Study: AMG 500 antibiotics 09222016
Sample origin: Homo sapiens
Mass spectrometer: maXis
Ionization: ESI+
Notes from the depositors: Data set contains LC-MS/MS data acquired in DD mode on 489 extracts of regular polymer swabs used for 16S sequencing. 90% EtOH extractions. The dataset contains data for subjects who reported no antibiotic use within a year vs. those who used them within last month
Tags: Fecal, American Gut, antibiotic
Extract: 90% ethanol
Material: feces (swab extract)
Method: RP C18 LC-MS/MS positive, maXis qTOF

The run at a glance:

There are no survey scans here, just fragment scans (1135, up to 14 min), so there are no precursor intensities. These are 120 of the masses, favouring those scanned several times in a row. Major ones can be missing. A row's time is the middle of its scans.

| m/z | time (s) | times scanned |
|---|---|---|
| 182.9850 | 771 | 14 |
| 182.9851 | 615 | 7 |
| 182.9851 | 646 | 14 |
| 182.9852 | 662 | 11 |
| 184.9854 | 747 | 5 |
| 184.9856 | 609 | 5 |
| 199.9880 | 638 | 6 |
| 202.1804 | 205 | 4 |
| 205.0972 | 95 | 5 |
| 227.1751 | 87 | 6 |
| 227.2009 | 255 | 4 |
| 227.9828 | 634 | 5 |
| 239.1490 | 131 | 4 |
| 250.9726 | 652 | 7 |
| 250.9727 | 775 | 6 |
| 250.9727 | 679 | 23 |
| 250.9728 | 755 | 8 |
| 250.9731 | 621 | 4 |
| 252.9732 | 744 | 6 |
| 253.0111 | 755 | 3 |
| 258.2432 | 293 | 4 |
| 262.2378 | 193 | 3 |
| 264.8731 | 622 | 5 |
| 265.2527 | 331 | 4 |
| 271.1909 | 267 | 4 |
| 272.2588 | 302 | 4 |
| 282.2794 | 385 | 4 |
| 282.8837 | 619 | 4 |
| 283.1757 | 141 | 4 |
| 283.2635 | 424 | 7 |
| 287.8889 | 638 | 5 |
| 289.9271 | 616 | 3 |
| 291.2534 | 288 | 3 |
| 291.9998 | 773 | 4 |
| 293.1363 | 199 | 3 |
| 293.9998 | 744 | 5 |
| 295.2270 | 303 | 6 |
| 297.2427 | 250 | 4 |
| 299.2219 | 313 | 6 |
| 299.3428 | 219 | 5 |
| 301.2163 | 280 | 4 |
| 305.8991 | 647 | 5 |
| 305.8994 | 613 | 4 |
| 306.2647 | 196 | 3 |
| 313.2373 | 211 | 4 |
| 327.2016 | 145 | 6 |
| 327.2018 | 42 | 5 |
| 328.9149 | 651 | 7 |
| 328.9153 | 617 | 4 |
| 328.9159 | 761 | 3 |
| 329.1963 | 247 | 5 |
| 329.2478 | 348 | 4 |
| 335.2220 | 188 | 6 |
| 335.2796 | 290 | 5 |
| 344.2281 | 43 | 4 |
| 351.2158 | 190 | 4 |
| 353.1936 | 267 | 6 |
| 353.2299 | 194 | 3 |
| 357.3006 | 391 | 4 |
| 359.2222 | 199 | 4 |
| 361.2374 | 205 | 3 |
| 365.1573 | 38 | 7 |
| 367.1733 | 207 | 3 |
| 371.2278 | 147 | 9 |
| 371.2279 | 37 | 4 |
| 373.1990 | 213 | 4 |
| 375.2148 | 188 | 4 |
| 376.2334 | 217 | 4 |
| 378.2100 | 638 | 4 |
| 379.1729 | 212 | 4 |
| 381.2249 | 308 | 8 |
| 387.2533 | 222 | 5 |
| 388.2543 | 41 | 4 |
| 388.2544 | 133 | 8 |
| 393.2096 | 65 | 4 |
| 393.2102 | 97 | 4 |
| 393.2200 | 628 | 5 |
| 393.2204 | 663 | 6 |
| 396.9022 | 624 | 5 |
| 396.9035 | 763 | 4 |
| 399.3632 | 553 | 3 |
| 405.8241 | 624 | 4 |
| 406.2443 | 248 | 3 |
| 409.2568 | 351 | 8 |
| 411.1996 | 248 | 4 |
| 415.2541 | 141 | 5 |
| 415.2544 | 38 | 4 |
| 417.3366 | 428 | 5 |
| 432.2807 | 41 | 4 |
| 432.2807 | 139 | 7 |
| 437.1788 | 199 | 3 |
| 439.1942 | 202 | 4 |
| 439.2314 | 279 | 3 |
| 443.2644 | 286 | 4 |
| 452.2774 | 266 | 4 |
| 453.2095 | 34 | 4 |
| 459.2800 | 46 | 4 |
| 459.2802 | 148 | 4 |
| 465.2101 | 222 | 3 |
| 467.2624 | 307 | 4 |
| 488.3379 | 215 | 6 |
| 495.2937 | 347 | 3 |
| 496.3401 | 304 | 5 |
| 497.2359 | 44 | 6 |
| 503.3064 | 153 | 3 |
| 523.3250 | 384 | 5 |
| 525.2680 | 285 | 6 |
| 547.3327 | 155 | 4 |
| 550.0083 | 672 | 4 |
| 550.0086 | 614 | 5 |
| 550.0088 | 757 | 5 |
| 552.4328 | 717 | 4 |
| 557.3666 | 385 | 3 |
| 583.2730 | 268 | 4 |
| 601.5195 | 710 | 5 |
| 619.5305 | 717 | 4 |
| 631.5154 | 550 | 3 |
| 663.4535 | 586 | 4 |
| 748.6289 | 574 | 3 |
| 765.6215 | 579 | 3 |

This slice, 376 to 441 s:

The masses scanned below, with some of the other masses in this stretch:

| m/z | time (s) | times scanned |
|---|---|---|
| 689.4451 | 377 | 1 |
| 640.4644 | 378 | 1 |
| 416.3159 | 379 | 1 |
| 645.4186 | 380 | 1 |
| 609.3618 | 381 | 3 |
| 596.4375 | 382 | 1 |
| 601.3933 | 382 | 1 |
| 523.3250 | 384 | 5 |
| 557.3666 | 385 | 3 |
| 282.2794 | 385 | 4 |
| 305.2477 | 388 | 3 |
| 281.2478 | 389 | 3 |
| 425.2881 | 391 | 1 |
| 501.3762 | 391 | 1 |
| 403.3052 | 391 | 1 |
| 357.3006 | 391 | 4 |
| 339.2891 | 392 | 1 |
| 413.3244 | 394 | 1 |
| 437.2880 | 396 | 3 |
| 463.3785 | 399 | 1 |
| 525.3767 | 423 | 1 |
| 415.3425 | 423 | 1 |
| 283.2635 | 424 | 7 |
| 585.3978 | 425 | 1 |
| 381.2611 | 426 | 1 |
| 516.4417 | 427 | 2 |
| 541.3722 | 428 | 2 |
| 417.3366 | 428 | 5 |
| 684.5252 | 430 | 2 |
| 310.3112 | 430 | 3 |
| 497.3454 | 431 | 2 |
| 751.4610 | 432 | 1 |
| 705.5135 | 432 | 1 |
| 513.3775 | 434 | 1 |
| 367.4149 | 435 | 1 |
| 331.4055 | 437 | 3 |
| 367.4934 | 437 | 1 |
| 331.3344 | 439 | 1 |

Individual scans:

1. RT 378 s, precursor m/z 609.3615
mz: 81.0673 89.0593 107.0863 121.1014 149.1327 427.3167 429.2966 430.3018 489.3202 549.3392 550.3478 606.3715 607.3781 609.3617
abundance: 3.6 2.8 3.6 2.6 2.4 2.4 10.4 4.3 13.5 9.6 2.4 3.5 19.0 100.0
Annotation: Precursor loses C2H4O2 to 549.3392, C6H12O6 to 429.2966. Fragments with one fitting formula: 89.0593 C4H9O2+.

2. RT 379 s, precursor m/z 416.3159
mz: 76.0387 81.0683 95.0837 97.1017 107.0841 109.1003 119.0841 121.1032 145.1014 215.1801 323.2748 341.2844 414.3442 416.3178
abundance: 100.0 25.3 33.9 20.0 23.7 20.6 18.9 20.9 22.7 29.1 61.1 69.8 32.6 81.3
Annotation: Fragments with one fitting formula: 76.0387 C2H6NO2+.

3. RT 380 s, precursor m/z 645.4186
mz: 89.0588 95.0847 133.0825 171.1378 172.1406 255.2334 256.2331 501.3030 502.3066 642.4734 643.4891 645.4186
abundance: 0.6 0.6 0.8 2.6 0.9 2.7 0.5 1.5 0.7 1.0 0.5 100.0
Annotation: The ion is C32H62NaO11+. Another ion of the same compound would help confirm this.

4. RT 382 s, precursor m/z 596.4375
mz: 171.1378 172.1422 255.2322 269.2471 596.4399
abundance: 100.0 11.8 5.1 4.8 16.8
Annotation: Tentatively CCCCCCCC(=O)OCCOCCOCCOCCOCCOCCOCCOC(=O)CCCCCCC (C30H58O10, [M+NH4]+).
Annotated peaks:
- 596.4399: precursor
- 269.2471: C17H33O2+
- 171.1378: C10H19O2+
Candidates for C30H58O10 [M+NH4]+, with the chance of each:
- CCCCCCCC(=O)OCCOCCOCCOCCOCCOCCOCCOC(=O)CCCCCCC (50%)
- CCCCCCCCCC(=O)OCCOCCOCCOCCOCCOCCOCCOC(=O)CCCCC (22%)
- CCCCCCCC(=O)OCCOCCOCCOCCOCCOCCOCCOC(=O)C(CC)CCCC (4%)
- none of these (24%)

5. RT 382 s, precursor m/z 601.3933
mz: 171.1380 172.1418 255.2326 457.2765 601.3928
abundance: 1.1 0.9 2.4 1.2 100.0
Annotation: Elutes with scan 4, and the two masses fit one molecule, C30H58O10, as [M+NH4]+ there and [M+Na]+ here. So this ion is probably C30H58NaO10+.

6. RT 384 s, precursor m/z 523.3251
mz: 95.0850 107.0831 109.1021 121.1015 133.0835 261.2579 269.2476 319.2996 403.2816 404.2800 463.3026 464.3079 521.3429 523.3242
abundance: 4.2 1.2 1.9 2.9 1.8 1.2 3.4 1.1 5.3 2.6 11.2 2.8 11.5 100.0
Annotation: Ion formula probably C27H48NaO8+. A better scan would help confirm this.
Annotated peaks:
- 523.3242: precursor
- 463.3026: C25H44NaO6+ (C2H4O2 lost)
- 403.2816: C23H40NaO4+ (C4H8O4 lost)
- 319.2996: C22H39O+
- 269.2476: C17H33O2+
- 121.1015: C9H13+
- 95.0850: C7H11+
Candidates for C27H48O8 [M+Na]+, with the chance of each:
- 2,3-diacetyloxypropyl 12-acetyloxyoctadecanoate, CCCCCCC(CCCCCCCCCCC(=O)OCC(COC(C)=O)OC(C)=O)OC(C)=O (31%)
- CCCCCCCC(CCCCCCCCCC(=O)OCC(COC(C)=O)OC(C)=O)OC(C)=O (5%)
- none of these (64%)

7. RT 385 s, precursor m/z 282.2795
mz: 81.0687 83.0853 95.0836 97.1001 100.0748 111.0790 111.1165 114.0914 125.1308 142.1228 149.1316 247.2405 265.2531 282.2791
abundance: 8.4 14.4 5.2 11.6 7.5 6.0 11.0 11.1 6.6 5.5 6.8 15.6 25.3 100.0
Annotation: Ion C18H36NO+, likely [M+H]+ of C18H35NO; structure open. Class: Fatty Acyls.
Annotated peaks:
- 282.2791: precursor
- 247.2405: C18H31+ (H2O + NH3 lost)
- 149.1316: C11H17+
- 142.1228: C8H16NO+ (C10H20 lost)
- 114.0914: C6H12NO+ (C12H24 lost)
- 111.1165: C8H15+ (C10H21NO lost)
- 100.0748: C5H10NO+ (C13H26 lost)
- 97.1001: C7H13+ (C11H23NO lost)
- 83.0853: C6H11+ (C12H25NO lost)
- 81.0687: C6H9+

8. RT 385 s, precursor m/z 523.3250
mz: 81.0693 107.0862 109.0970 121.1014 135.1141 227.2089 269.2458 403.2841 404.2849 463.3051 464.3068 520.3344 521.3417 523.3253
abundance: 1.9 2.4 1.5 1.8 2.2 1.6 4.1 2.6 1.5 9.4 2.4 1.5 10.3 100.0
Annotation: Ion formula probably C27H48NaO8+. A better scan would help confirm this.
Annotated peaks:
- 523.3253: precursor
- 463.3051: C27H43O6+
- 403.2841: C25H39O4+
- 269.2458: C17H33O2+
- 121.1014: C9H13+
- 107.0862: C8H11+
- 81.0693: C6H9+
Candidates for C27H48O8 [M+Na]+, with the chance of each:
- 2,3-diacetyloxypropyl 12-acetyloxyoctadecanoate, CCCCCCC(CCCCCCCCCCC(=O)OCC(COC(C)=O)OC(C)=O)OC(C)=O (31%)
- CCCCCCCC(CCCCCCCCCC(=O)OCC(COC(C)=O)OC(C)=O)OC(C)=O (5%)
- none of these (64%)

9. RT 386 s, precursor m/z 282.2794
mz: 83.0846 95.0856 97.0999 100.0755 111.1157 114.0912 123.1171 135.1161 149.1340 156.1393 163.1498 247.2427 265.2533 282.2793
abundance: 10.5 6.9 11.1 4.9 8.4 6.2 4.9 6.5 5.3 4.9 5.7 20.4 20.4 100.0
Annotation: The ion is C18H36NO+.

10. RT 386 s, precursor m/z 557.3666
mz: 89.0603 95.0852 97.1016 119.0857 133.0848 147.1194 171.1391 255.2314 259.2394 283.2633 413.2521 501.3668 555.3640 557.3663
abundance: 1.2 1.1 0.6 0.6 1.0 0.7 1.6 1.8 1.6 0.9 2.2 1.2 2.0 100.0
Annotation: The ion is C28H54NaO9+. A better scan would help confirm this.

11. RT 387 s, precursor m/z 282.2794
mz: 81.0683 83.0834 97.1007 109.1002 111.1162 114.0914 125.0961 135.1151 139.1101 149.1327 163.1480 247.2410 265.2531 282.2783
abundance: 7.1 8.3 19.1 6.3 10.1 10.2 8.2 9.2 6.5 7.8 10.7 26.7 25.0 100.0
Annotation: A weak lead: FA 18:1 amide, C18H35NO, [M+H]+.
Annotated peaks:
- 282.2783: precursor
- 247.2410: C18H31+ (H2O + NH3 lost)
- 149.1327: C11H17+
- 125.0961: C8H13O+ (C10H23N lost)
- 114.0914: C6H12NO+ (C12H24 lost)
- 111.1162: C8H15+ (C10H21NO lost)
- 109.1002: C8H13+ (C10H23NO lost)
- 97.1007: C7H13+ (C11H23NO lost)

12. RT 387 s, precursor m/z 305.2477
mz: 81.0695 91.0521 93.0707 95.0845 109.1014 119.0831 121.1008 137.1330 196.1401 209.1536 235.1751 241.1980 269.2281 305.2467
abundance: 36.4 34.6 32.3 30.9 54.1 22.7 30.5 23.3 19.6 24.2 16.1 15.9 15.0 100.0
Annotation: The ion is C20H33O2+.

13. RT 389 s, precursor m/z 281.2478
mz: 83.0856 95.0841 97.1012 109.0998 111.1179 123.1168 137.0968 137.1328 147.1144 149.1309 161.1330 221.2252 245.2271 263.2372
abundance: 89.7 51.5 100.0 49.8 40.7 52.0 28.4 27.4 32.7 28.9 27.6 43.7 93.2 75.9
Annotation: The ion is C18H33O2+. A better scan would help confirm this.

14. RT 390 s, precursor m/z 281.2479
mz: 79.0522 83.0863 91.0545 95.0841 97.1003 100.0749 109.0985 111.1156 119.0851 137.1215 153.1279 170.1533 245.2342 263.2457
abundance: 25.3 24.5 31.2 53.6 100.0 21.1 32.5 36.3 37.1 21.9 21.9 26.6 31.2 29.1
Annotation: The ion is C18H33O2+. Some main peaks are unassigned, so the spectrum may be mixed.

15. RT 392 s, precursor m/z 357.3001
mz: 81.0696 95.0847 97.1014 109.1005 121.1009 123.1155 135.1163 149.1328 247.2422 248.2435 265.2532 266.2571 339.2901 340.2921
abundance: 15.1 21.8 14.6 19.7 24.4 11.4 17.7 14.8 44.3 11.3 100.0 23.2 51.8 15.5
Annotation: The ion is C21H41O4+. A better scan would help confirm this.

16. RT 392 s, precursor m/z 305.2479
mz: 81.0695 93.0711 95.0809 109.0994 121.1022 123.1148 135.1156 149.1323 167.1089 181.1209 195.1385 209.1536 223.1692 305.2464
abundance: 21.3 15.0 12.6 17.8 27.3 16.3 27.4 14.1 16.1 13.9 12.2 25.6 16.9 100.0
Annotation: The ion is C20H33O2+.

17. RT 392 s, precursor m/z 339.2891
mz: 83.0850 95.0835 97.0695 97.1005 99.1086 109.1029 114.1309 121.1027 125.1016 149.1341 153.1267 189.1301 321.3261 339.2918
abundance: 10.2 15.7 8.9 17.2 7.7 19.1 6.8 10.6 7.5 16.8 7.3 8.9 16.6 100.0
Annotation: Fragments with one fitting formula: 153.1267 C10H17O+, 97.1005 C7H13+, 83.0850 C6H11+.

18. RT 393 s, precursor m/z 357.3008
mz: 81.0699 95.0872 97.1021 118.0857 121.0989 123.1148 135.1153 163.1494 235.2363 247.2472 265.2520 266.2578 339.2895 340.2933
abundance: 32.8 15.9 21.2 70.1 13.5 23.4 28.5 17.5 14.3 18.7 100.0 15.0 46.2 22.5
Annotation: The ion is C21H41O4+.

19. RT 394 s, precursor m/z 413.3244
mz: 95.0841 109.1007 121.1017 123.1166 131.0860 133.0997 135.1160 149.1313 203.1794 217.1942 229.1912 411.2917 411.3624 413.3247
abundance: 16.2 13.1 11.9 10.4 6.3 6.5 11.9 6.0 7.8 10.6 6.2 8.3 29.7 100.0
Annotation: The ion is C22H46NaO5+. Another ion of the same compound would help confirm this.

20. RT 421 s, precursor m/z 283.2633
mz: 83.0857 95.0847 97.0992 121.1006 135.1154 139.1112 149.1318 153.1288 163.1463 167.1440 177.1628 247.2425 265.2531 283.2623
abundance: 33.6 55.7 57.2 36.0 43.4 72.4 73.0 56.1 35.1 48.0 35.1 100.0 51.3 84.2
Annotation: The ion is C18H35O2+. A better scan would help confirm this.

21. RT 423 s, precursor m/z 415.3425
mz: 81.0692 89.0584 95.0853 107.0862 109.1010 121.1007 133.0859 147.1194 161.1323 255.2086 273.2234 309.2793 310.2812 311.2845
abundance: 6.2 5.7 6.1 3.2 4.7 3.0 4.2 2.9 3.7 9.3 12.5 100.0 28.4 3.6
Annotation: The ion is C24H47O5+.

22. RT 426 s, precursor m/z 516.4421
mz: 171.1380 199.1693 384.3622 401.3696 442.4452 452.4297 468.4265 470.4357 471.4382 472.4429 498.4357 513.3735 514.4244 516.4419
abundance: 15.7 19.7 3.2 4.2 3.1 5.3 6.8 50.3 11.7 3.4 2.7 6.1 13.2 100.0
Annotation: Precursor loses CH2O2 to 470.4357. Formula candidates: C33H58NO3+, score 0.87. The first would be C33H57NO3 as [M+H]+. If C33H58NO3+: assigned ions: 470.4357 C32H56NO+, 384.3622 C27H46N+, 199.1693 C12H23O2+, 171.1380 C10H19O2+.

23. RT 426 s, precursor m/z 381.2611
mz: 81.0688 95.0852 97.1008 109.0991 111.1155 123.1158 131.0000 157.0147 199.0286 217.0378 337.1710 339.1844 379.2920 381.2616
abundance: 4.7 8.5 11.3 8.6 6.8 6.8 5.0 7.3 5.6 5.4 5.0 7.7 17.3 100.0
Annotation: Fragments with one fitting formula: 97.1008 C7H13+, 95.0852 C7H11+.

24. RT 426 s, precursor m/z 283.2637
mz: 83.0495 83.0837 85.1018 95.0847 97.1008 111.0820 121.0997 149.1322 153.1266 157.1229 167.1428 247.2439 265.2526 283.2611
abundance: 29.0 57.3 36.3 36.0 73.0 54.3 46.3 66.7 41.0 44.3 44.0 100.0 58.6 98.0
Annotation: The ion is C18H35O2+. A better scan would help confirm this.

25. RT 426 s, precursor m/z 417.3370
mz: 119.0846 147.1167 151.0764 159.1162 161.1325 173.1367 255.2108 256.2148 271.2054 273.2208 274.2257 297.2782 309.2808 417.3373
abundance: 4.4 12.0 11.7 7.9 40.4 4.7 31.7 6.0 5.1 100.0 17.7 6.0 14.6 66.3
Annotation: Tentatively Tigogenin, CC1CCC2(OC1)OC1CC3C4CCC5CC(O)CCC5(C)C4CCC3(C)C1C2C (C27H44O3, [M+H]+). Class: Prenol lipids.
Annotated peaks:
- 417.3373: precursor
- 297.2782: C19H37O2+ (C8H8O lost)
- 273.2208: C19H29O+ (C8H16O2 lost)
- 271.2054: C19H27O+ (C8H18O2 lost)
- 255.2108: C19H27+ (C8H18O3 lost)
- 161.1325: C12H17+
- 159.1162: C12H15+
- 147.1167: C11H15+
- 119.0846: C9H11+
Candidates for C27H44O3 [M+H]+, with the chance of each:
- Tigogenin, CC1CCC2(OC1)OC1CC3C4CCC5CC(O)CCC5(C)C4CCC3(C)C1C2C (55%)
- CC1CCC2(OC1)OC1CC3C4CCC5CCC(O)CC5(C)C4CCC3(C)C1C2C (9%)
- CC1=C(CCC(C)CO)OC2CC3C4CCC5CC(O)CCC5(C)C4CCC3(C)C12 (3%)
- none of these (33%)

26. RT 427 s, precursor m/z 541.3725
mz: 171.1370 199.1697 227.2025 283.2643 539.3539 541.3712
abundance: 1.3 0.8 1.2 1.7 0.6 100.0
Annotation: Ion formula probably C28H54NaO8+. A better scan would help confirm this.

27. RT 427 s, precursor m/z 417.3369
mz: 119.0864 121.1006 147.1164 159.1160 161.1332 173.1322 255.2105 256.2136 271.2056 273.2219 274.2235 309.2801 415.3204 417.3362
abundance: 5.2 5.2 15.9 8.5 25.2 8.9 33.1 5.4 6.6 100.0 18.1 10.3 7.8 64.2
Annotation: The ion is C27H45O3+. A better scan would help confirm this.

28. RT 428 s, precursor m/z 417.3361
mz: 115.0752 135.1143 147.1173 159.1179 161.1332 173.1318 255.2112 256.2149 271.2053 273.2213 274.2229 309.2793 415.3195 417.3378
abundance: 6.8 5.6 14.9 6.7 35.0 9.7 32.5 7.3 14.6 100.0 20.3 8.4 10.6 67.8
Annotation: Fragments with one fitting formula: 173.1318 C13H17+, 115.0752 C6H11O2+.

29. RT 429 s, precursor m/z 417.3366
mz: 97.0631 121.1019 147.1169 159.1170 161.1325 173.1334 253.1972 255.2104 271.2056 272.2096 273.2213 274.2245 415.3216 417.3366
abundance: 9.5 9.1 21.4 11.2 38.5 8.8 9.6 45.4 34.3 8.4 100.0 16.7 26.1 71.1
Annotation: Tentatively Tigogenin, CC1CCC2(OC1)OC1CC3C4CCC5CC(O)CCC5(C)C4CCC3(C)C1C2C (C27H44O3, [M+H]+). Class: Prenol lipids.
Annotated peaks:
- 417.3366: precursor
- 273.2213: C19H29O+ (C8H16O2 lost)
- 271.2056: C19H27O+ (C8H18O2 lost)
- 255.2104: C19H27+ (C8H18O3 lost)
- 161.1325: C12H17+
- 159.1170: C12H15+
- 147.1169: C11H15+
Candidates for C27H44O3 [M+H]+, with the chance of each:
- Tigogenin, CC1CCC2(OC1)OC1CC3C4CCC5CC(O)CCC5(C)C4CCC3(C)C1C2C (55%)
- CC1CCC2(OC1)OC1CC3C4CCC5CCC(O)CC5(C)C4CCC3(C)C1C2C (9%)
- CC1=C(CCC(C)CO)OC2CC3C4CCC5CC(O)CCC5(C)C4CCC3(C)C12 (3%)
- none of these (33%)

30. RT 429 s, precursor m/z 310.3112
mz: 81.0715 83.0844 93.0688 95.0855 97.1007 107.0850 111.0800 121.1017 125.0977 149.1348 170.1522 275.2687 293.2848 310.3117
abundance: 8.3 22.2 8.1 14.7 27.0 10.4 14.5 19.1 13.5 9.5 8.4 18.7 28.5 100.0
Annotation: Precursor loses NH3 to 293.2848. Fragments with one fitting formula: 111.0800 C7H11O+, 107.0850 C8H11+, 97.1007 C7H13+, 95.0855 C7H11+.

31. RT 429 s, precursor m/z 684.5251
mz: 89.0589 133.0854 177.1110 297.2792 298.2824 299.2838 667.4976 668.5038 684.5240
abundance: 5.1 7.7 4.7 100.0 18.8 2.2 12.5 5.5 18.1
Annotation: Precursor loses NH3 to 667.4976. Fragments with one fitting formula: 133.0854 C6H13O3+, 89.0589 C4H9O2+.

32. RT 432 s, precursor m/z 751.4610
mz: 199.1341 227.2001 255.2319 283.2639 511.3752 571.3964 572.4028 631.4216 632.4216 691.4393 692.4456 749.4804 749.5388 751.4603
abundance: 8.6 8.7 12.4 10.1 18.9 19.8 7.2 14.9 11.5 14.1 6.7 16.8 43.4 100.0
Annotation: Precursor loses C6H12O6 to 571.3964.

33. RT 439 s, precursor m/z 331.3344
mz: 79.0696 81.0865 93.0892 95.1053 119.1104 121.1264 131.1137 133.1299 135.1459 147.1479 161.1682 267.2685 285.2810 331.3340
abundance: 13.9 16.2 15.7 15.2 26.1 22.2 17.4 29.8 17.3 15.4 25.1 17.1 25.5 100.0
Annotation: No confident match or formula.

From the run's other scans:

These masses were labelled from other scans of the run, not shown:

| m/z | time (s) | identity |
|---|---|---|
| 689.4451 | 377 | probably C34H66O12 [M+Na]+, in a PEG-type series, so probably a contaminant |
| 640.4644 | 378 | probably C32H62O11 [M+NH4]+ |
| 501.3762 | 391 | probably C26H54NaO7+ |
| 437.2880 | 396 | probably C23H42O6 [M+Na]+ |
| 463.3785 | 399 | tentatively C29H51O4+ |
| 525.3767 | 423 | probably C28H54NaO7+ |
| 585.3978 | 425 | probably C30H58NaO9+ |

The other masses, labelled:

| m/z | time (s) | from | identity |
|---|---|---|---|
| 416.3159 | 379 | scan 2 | unlabelled |
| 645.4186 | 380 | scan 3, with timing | probably [M+Na]+ of the molecule that gives 640.4644 (C32H62O11) |
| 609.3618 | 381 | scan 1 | unlabelled |
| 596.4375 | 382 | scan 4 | tentatively CCCCCCCC(=O)OCCOCCOCCOCCOCCOCCOCCOC(=O)CCCCCCC, C30H58O10 [M+NH4]+, usually a lab contaminant |
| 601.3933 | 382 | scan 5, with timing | probably [M+Na]+ of the molecule that gives 596.4375 (C30H58O10), usually a lab contaminant |
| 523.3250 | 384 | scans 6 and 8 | tentatively C27H48NaO8+ |
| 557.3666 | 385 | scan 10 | probably C28H54NaO9+, in a PEG-type series, so probably a contaminant |
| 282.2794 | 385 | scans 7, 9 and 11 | tentatively FA 18:1 amide, C18H35NO [M+H]+, usually a lab contaminant |
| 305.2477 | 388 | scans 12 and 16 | probably C20H33O2+ |
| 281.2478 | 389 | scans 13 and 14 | probably C18H33O2+ |
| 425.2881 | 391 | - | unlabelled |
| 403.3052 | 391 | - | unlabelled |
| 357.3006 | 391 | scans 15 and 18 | probably C21H41O4+ |
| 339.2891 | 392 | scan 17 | unlabelled |
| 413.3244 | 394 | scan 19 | probably C22H46NaO5+ |
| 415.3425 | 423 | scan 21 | probably C24H47O5+ |
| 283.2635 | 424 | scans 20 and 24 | probably C18H35O2+ |
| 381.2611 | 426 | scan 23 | unlabelled |
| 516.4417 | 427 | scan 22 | unlabelled |
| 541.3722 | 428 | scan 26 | tentatively C28H54NaO8+ |
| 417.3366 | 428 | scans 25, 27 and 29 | tentatively Tigogenin, C27H44O3 [M+H]+ |
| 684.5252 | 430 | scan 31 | unlabelled |
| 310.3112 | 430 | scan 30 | unlabelled |
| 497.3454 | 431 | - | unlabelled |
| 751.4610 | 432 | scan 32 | unlabelled |
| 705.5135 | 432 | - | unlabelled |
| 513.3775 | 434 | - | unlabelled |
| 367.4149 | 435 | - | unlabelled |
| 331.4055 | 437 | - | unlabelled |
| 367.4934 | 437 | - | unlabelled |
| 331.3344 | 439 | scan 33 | unlabelled |

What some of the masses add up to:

- At 378 s, 2 masses probably come from one molecule, C32H62O11: 640.4644 [M+NH4]+ and 645.4186 [M+Na]+.
- At 382 s, 2 masses probably come from one molecule, tentatively CCCCCCCC(=O)OCCOCCOCCOCCOCCOCCOCCOC(=O)CCCCCCC (C30H58O10), usually a lab contaminant: 596.4375 [M+NH4]+ and 601.3933 [M+Na]+.